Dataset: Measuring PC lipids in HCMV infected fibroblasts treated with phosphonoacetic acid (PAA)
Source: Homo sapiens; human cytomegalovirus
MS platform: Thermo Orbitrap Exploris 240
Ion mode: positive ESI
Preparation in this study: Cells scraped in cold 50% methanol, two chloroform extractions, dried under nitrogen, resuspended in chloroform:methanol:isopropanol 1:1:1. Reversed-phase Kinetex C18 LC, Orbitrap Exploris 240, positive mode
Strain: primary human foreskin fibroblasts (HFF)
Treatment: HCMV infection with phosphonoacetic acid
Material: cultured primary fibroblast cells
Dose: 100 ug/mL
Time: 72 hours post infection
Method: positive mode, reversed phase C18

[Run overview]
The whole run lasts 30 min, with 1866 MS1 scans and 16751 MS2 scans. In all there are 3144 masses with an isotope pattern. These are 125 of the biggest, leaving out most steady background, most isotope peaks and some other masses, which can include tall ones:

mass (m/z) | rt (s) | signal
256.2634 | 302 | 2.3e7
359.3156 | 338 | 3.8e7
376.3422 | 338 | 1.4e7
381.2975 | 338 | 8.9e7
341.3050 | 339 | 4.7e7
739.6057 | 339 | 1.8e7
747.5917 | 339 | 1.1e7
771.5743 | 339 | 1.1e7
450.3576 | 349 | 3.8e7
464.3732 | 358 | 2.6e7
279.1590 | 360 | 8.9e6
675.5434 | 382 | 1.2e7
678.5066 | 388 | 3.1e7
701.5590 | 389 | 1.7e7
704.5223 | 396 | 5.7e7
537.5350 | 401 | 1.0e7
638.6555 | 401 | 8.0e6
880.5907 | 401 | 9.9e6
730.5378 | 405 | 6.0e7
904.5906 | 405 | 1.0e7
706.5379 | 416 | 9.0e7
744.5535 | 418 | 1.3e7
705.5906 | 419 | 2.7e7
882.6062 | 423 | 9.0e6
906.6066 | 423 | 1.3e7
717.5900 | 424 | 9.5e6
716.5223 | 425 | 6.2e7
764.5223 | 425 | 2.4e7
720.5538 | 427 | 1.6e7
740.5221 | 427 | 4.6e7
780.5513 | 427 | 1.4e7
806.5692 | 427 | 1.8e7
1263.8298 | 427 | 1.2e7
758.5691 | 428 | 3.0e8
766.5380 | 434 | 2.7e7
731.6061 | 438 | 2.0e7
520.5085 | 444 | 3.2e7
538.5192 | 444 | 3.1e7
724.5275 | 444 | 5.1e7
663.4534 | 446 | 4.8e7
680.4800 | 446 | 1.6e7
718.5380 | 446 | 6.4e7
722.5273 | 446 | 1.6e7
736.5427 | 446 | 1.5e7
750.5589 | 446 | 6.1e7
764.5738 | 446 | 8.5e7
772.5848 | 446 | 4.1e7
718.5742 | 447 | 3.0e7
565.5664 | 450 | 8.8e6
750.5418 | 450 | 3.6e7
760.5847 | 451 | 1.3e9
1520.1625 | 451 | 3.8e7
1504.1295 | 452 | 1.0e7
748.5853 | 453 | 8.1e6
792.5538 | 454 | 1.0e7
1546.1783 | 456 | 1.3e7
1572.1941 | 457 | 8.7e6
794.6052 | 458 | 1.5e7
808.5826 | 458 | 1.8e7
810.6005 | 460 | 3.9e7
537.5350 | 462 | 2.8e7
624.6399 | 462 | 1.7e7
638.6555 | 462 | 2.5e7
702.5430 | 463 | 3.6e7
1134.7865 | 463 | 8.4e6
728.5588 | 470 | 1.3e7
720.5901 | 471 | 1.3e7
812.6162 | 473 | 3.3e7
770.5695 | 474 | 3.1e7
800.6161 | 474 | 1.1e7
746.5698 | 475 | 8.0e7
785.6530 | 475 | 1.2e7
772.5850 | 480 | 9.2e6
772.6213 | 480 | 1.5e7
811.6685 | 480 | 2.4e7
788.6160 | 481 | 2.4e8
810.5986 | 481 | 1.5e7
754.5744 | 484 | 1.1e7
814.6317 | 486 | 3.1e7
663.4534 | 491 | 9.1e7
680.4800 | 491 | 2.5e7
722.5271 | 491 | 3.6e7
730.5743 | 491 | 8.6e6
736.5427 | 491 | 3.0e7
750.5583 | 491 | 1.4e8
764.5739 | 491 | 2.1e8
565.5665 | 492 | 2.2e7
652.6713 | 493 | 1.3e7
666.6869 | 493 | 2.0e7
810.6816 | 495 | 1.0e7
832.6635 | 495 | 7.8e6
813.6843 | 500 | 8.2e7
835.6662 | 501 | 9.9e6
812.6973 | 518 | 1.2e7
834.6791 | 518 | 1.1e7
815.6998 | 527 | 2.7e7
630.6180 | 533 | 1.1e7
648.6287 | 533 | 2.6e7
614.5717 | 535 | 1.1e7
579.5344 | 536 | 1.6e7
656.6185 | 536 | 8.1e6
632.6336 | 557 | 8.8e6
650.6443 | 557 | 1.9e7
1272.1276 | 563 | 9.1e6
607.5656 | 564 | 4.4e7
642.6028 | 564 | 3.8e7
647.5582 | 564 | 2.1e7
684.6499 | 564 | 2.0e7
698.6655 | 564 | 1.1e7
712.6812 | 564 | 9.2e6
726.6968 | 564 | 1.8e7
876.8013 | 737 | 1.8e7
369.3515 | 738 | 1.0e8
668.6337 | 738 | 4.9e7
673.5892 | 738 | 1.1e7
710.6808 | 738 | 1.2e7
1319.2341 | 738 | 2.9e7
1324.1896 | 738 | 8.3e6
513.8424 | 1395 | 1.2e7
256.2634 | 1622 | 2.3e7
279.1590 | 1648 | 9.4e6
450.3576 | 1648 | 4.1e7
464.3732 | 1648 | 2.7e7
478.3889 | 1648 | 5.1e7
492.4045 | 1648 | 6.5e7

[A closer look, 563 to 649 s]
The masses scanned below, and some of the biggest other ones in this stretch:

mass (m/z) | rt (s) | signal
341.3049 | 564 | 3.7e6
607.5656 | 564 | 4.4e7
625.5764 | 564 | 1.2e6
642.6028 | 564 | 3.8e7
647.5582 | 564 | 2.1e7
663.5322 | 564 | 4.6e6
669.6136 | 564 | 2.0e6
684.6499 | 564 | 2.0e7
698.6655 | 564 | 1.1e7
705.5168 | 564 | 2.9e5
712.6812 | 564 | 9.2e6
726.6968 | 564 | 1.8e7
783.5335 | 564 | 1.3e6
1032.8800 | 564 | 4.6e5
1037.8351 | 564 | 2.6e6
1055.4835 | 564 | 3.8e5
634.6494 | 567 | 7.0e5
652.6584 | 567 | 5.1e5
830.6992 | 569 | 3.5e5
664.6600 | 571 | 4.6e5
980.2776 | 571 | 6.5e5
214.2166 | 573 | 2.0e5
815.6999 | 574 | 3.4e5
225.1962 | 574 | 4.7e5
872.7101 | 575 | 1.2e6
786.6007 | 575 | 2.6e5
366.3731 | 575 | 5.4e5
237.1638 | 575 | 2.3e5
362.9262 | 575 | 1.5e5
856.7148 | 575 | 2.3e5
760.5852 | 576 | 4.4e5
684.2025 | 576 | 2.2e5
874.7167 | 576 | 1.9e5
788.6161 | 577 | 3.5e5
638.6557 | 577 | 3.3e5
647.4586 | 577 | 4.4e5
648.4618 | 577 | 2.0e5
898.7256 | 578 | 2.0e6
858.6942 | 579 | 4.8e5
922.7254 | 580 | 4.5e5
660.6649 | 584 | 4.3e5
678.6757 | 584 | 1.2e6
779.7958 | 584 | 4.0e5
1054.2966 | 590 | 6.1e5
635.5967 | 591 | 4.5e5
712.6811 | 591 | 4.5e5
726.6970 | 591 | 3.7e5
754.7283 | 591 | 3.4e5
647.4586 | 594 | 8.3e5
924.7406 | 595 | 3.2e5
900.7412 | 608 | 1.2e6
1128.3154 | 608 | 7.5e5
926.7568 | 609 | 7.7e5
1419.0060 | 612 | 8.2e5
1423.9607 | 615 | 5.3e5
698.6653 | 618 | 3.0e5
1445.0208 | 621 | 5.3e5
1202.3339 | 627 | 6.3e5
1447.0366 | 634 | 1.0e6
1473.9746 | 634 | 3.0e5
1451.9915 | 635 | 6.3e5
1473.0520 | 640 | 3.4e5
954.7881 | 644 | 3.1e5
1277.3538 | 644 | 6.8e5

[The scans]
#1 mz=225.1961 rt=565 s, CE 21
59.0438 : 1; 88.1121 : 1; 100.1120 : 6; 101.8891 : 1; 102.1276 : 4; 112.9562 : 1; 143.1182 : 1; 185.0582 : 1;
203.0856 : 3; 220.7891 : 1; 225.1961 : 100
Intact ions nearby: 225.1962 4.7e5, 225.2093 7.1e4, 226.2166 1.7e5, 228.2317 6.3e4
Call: Likely Dicyclohexylurea, O=C(NC1CCCCC1)NC1CCCCC1 (C13H24N2O, [M+H]+). Confidence 0.88. Class: Organic carbonic acids and derivatives.
Structure candidates for C13H24N2O [M+H]+, most likely first: Dicyclohexylurea, O=C(NC1CCCCC1)NC1CCCCC1: 88% | something else: 12%
Peaks: 88.1121: C5H14N+ (loss of C8H11NO) | 100.1120: C6H14N+ from *NC1CCCCC1 | 102.1276: C6H16N+ (loss of C7H9NO) | 143.1182: C7H15N2O+ from *NC(=O)NC1CCCCC1 | 225.1961: C13H25N2O+ (precursor)

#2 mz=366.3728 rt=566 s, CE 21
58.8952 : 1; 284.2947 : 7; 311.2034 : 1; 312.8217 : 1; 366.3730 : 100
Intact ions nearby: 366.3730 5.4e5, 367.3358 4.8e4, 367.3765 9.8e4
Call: The ion is C24H48NO+. Confidence 0.91.
Structure candidates for C24H47NO [M+H]+, most likely first: N-cyclohexyloctadecanamide, CCCCCCCCCCCCCCCCCC(=O)NC1CCCCC1: 12% | something else: 88%
Peaks: 284.2947: C18H38NO+ (loss of C6H10) | 366.3730: C24H48NO+ (precursor)

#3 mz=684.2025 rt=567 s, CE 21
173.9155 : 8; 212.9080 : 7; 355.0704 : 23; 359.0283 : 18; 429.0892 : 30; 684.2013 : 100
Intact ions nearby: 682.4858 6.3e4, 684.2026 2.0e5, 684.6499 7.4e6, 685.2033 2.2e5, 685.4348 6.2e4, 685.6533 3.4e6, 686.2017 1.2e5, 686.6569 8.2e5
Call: Reads as siloxane background ion. A better scan would help confirm this. Confidence 0.93. The spectrum may be mixed.

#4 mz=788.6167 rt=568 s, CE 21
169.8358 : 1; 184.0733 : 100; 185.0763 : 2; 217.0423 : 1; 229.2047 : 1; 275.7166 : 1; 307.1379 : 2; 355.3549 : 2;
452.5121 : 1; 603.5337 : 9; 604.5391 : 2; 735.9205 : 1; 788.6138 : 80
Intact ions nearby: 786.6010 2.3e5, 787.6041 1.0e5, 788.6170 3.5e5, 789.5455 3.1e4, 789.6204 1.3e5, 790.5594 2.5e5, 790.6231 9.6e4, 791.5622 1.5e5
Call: Fragments are those of a phosphatidylcholine. Mass fits PC 36:1, C44H86NO8P, as [M+H]+. Only the total of carbons and double bonds is known.
Peaks: 184.0733: C5H15NO4P+ | 603.5337: C39H71O4+ | 788.6138: C44H87NO8P+ (precursor)

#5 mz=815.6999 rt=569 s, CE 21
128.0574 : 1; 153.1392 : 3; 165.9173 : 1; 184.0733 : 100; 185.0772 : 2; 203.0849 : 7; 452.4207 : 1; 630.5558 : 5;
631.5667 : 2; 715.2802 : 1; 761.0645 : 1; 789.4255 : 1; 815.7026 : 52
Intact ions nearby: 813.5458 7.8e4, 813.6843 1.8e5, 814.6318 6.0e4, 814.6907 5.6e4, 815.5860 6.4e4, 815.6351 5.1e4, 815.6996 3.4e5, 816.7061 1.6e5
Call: [M+H]+ of SM 42:1;O2, C47H95N2O6P (rule-based lipid annotation).
Peaks: 184.0733: C5H15NO4P+ | 203.0849: C16H11+ | 815.7026: C47H96N2O6P+ (precursor)

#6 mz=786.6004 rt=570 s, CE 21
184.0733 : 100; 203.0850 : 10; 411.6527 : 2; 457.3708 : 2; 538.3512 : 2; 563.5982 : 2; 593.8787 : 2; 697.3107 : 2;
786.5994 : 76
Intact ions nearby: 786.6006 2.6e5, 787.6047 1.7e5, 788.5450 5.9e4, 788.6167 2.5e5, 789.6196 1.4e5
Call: [M+H]+ of PC 36:2, C44H84NO8P (rule-based lipid annotation).
Peaks: 184.0733: C5H15NO4P+ | 203.0850: C16H11+ | 786.5994: C44H85NO8P+ (precursor)

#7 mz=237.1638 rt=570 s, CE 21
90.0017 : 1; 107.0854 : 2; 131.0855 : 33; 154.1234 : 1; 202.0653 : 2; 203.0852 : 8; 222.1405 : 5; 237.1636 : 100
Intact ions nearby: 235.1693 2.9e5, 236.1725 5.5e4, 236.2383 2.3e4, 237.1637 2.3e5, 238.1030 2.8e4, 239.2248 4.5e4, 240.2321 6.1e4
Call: Tentative composition C18H21+. Confidence 0.78.
Peaks: 107.0854: C8H11+ (loss of C10H10) | 131.0855: C10H11+ (loss of C8H10) | 222.1405: C17H18+• | 237.1636: C18H21+ (precursor)

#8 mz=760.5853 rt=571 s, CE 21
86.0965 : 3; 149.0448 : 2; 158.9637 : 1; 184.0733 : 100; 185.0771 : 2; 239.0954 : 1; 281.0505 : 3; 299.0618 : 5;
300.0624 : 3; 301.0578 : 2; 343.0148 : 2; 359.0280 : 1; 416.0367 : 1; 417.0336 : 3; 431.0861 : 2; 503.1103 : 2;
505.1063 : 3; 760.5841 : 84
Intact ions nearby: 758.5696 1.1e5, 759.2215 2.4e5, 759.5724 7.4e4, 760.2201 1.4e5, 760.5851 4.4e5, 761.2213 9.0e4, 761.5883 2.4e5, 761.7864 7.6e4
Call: PC 34:1, C42H82NO8P, [M+H]+; phosphatidylcholine by its class-specific fragments.
Peaks: 184.0733: C5H15NO4P+ | 760.5841: C42H83NO8P+ (precursor)

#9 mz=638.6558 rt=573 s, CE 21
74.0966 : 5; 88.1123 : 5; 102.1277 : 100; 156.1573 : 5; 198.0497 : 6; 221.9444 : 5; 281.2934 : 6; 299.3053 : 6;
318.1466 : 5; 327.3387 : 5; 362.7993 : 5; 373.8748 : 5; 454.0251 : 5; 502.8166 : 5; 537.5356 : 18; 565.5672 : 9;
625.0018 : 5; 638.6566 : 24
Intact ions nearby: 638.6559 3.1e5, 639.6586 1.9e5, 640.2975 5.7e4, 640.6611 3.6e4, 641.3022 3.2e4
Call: Ranked ion formulas (unconfirmed): C40H84N3O2+, score 0.22.

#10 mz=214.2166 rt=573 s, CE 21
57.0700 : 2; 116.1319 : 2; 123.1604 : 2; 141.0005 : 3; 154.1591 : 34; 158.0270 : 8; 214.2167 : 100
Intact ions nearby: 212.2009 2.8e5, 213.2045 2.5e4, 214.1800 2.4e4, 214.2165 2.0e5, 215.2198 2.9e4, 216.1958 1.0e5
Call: Ion C13H28NO+, likely [M+H]+ of C13H27NO; structure open. Confidence 0.94.
Peaks: 57.0700: C4H9+ (loss of C9H19NO) | 154.1591: C10H20N+ (loss of C3H8O) | 214.2167: C13H28NO+ (precursor)

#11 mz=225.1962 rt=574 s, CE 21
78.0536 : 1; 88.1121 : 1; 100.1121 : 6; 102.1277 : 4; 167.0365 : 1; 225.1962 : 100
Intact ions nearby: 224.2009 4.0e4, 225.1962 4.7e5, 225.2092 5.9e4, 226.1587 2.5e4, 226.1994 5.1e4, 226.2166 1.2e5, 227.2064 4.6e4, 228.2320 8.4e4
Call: C13H24N2O, seen as [M+H]+; assigned to Dicyclohexylurea, O=C(NC1CCCCC1)NC1CCCCC1. Confidence 0.92. Class: Organic carbonic acids and derivatives.
Structure candidates for C13H24N2O [M+H]+, most likely first: Dicyclohexylurea, O=C(NC1CCCCC1)NC1CCCCC1: 92% | something else: 8%
Peaks: 88.1121: C5H14N+ (loss of C8H11NO) | 100.1121: C6H14N+ from *NC1CCCCC1 | 102.1277: C6H16N+ (loss of C7H9NO) | 225.1962: C13H25N2O+ (precursor)

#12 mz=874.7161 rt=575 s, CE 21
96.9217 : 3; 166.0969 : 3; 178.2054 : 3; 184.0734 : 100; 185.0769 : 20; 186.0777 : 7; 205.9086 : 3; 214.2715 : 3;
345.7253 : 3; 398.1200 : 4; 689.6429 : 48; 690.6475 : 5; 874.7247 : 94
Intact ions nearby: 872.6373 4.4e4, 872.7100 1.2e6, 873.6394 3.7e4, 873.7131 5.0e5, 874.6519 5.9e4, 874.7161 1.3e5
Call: A weak lead: PC 42:1, C50H98NO8P, [M+H]+. What was isolated is the M+2 isotope of that ion. Confidence 0.56.

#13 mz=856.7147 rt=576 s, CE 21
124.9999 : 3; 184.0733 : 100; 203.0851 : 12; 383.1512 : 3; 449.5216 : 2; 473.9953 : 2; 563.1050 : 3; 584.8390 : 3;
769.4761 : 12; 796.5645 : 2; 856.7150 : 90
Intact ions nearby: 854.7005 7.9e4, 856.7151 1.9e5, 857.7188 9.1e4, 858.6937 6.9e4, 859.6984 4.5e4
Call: [M+H]+ of PC O-42:2, C50H98NO7P (rule-based lipid annotation).
Peaks: 184.0733: C5H15NO4P+ | 203.0851: C16H11+ | 856.7150: C50H99NO7P+ (precursor)

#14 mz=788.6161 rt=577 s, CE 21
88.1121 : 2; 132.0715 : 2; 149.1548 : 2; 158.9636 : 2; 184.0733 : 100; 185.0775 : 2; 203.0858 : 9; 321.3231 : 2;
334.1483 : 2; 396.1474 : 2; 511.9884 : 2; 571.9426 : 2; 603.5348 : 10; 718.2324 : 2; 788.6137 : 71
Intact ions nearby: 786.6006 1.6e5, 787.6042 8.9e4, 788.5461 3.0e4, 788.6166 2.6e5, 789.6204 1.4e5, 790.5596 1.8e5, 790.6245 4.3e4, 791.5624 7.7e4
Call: [M+H]+ of PC 36:1, C44H86NO8P (rule-based lipid annotation).
Peaks: 184.0733: C5H15NO4P+ | 203.0858: C16H11+ | 603.5348: C39H71O4+ | 788.6137: C44H87NO8P+ (precursor)

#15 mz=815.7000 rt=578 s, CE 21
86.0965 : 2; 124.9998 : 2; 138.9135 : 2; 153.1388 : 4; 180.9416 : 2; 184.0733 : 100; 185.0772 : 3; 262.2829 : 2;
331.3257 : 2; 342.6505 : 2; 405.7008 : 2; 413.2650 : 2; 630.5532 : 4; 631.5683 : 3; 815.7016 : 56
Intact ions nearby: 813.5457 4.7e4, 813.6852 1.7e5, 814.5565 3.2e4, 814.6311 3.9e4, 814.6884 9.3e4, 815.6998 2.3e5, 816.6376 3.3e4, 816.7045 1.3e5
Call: Fragments are those of a sphingomyelin. Mass fits SM 42:1;O2, C47H95N2O6P, as [M+H]+.
Peaks: 184.0733: C5H15NO4P+ | 815.7016: C47H96N2O6P+ (precursor)

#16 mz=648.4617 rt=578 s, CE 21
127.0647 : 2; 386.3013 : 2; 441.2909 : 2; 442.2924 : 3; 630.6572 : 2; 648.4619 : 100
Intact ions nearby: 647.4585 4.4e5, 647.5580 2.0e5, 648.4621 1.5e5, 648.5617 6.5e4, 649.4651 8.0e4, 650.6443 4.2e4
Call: Tentative composition C42H64O3P+. What was isolated is the M+1 isotope of that ion.

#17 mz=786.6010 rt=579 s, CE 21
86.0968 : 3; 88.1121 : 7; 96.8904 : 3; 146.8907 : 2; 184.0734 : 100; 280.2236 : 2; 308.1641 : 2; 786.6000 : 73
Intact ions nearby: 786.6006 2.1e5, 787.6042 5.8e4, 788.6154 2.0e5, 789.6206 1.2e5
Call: Lipid: PC 36:2 (C44H84NO8P, [M+H]+). Sum composition; the individual chains are not resolved.
Peaks: 88.1121: C5H14N+ | 184.0734: C5H15NO4P+ | 786.6000: C44H85NO8P+ (precursor)

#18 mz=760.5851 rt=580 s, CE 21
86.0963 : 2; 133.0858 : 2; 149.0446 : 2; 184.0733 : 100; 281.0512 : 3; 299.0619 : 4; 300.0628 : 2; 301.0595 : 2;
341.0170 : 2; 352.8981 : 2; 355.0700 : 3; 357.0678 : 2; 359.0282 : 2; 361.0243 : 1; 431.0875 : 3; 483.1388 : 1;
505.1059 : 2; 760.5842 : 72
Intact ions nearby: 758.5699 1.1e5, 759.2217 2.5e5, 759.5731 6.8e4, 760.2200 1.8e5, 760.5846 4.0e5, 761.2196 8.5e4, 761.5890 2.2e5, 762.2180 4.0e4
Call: Fragments are those of a phosphatidylcholine. Mass fits PC 34:1, C42H82NO8P, as [M+H]+.
Peaks: 184.0733: C5H15NO4P+ | 760.5842: C42H83NO8P+ (precursor)

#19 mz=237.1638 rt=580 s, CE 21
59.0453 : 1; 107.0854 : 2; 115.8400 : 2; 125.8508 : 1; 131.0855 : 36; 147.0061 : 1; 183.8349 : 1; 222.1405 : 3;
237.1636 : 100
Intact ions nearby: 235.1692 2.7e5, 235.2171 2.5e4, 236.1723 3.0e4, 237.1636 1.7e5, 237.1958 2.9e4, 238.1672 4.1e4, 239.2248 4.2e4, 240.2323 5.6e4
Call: The ion is C18H21+. Confidence 0.99.
Peaks: 107.0854: C8H11+ (loss of C10H10) | 131.0855: C10H11+ (loss of C8H10) | 237.1636: C18H21+ (precursor)

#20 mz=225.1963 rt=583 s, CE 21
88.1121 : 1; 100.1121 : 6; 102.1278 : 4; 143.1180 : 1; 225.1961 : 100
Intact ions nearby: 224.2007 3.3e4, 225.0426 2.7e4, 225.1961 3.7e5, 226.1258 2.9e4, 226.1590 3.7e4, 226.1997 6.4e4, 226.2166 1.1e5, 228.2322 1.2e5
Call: C13H24N2O, seen as [M+H]+; assigned to Dicyclohexylurea, O=C(NC1CCCCC1)NC1CCCCC1. Confidence 0.92. Class: Organic carbonic acids and derivatives.
Structure candidates for C13H24N2O [M+H]+, most likely first: Dicyclohexylurea, O=C(NC1CCCCC1)NC1CCCCC1: 92% | something else: 8%
Peaks: 88.1121: C5H14N+ (loss of C8H11NO) | 100.1121: C6H14N+ from *NC1CCCCC1 | 102.1278: C6H16N+ (loss of C7H9NO) | 143.1180: C7H15N2O+ from *NC(=O)NC1CCCCC1 | 225.1961: C13H25N2O+ (precursor)

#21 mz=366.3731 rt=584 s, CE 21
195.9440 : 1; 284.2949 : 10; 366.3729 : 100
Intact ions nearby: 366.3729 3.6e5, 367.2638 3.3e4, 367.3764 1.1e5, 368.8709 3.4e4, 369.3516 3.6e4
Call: The ion is C24H48NO+. A better scan would help confirm this. Confidence 0.94.
Peaks: 284.2949: C18H38NO+ (loss of C6H10) | 366.3729: C24H48NO+ (precursor)

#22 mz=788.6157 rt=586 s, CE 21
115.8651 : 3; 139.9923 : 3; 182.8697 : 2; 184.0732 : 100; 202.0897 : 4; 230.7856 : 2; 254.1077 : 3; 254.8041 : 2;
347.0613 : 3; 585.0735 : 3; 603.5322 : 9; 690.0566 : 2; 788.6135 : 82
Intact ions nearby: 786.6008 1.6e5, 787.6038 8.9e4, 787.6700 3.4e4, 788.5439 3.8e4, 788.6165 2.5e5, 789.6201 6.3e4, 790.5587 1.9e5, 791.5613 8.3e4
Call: [M+H]+ of PC 36:1, C44H86NO8P (rule-based lipid annotation).
Peaks: 184.0732: C5H15NO4P+ | 788.6135: C44H87NO8P+ (precursor)

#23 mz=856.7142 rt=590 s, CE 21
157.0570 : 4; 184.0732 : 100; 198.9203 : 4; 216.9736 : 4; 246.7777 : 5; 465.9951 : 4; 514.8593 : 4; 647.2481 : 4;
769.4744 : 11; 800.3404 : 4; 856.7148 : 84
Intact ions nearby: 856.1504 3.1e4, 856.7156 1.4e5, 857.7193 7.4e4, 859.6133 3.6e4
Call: Level 3: PC O-42:2 | C50H98NO7P | [M+H]+.
Peaks: 184.0732: C5H15NO4P+ | 856.7148: C50H99NO7P+ (precursor)

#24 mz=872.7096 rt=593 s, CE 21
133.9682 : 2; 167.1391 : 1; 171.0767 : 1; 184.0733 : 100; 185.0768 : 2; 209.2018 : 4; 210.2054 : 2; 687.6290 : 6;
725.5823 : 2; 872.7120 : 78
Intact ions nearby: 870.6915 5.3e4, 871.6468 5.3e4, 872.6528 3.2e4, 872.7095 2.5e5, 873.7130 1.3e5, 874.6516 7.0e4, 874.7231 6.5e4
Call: PC 42:1, C50H98NO8P, [M+H]+; phosphatidylcholine by its class-specific fragments.
Peaks: 184.0733: C5H15NO4P+ | 687.6290: C45H83O4+ | 872.7120: C50H99NO8P+ (precursor)

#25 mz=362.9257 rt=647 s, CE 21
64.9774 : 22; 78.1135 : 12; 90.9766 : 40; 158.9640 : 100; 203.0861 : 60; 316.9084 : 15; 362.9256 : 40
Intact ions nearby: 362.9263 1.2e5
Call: Reads as salt cluster ion. Confidence 0.86.

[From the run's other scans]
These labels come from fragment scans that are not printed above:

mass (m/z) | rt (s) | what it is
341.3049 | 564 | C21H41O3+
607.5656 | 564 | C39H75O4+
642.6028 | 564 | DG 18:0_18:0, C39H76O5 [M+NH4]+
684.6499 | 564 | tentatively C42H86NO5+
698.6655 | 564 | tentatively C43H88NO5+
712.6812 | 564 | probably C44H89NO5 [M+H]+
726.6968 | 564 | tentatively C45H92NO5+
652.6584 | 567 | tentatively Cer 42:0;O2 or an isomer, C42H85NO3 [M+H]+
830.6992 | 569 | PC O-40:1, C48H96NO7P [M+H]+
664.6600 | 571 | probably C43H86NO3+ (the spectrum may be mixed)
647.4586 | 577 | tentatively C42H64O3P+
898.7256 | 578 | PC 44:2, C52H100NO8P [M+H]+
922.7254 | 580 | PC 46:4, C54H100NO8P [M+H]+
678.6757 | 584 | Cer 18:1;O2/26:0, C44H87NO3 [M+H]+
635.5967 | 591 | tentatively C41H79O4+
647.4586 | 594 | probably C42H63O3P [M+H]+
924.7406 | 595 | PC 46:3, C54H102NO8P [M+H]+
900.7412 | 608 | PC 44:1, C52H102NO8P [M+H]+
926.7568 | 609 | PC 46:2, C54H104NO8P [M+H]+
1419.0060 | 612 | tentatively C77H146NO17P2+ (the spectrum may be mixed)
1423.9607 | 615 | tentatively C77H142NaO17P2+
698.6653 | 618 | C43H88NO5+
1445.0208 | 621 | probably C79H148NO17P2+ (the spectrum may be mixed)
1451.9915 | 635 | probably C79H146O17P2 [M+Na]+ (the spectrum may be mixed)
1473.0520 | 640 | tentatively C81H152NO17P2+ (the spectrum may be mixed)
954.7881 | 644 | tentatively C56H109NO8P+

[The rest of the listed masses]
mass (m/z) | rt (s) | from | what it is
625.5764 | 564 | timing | probably [M+H]+ of the molecule that gives 642.6028 (DG 18:0_18:0)
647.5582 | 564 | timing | probably [M+Na]+ of the molecule that gives 642.6028 (DG 18:0_18:0)
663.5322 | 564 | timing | probably [M+K]+ of the molecule that gives 642.6028 (DG 18:0_18:0)
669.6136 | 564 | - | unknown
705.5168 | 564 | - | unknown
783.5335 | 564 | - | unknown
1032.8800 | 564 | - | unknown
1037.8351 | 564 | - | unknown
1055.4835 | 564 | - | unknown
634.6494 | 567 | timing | probably [M+H-H2O]+ of the molecule that gives 652.6584 (tentatively Cer 42:0;O2 or an isomer)
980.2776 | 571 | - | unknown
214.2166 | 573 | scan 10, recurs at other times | probably C13H27NO [M+H]+ (perhaps background, or a peak's tail)
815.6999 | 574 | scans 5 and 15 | SM 42:1;O2, C47H95N2O6P [M+H]+
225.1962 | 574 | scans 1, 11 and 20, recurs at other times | likely Dicyclohexylurea, C13H24N2O [M+H]+, usually a lab contaminant (perhaps background, or a peak's tail)
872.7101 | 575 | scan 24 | PC 42:1, C50H98NO8P [M+H]+
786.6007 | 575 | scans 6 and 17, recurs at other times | PC 36:2, C44H84NO8P [M+H]+ (perhaps background, or a peak's tail)
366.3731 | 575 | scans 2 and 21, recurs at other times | C24H48NO+ (perhaps background, or a peak's tail)
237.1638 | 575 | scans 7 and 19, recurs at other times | tentatively C18H21+ (perhaps background, or a peak's tail)
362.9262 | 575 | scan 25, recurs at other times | probably a salt cluster ion (perhaps background, or a peak's tail)
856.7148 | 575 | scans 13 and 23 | PC O-42:2, C50H98NO7P [M+H]+
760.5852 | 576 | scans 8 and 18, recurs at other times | PC 34:1, C42H82NO8P [M+H]+ (perhaps background, or a peak's tail)
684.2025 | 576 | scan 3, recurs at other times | probably a siloxane background ion (perhaps background, or a peak's tail)
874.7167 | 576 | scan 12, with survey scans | probably an isotope peak of 872.7101
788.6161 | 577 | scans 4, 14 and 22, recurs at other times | PC 36:1, C44H86NO8P [M+H]+ (perhaps background, or a peak's tail)
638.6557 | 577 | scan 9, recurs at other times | unknown (perhaps background, or a peak's tail)
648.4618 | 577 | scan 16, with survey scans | probably an isotope peak of 647.4586
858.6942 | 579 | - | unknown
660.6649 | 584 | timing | probably [M+H-H2O]+ of the molecule that gives 678.6757 (Cer 18:1;O2/26:0)
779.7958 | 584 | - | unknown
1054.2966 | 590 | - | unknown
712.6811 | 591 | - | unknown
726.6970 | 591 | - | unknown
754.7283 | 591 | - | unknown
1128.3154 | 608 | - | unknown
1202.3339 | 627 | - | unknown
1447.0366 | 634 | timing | probably [M+NH4]+ of the molecule that gives 1451.9915 (C79H146O17P2)
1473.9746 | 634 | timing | probably [M+2Na-H]+ of the molecule that gives 1451.9915 (C79H146O17P2)
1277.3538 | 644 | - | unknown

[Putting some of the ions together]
- At 564 s, 4 masses probably come from one molecule, DG 18:0_18:0 (C39H76O5): 642.6028 [M+NH4]+, 625.5764 [M+H]+, 647.5582 [M+Na]+ and 663.5322 [M+K]+.
- At 567 s, 2 masses probably come from one molecule, tentatively Cer 42:0;O2 or an isomer (C42H85NO3): 652.6584 [M+H]+ and 634.6494 [M+H-H2O]+.
- At 584 s, 2 masses probably come from one molecule, Cer 18:1;O2/26:0 (C44H87NO3): 678.6757 [M+H]+ and 660.6649 [M+H-H2O]+.
- At 635 s, 3 masses probably come from one molecule, C79H146O17P2: 1451.9915 [M+Na]+, 1447.0366 [M+NH4]+ and 1473.9746 [M+2Na-H]+.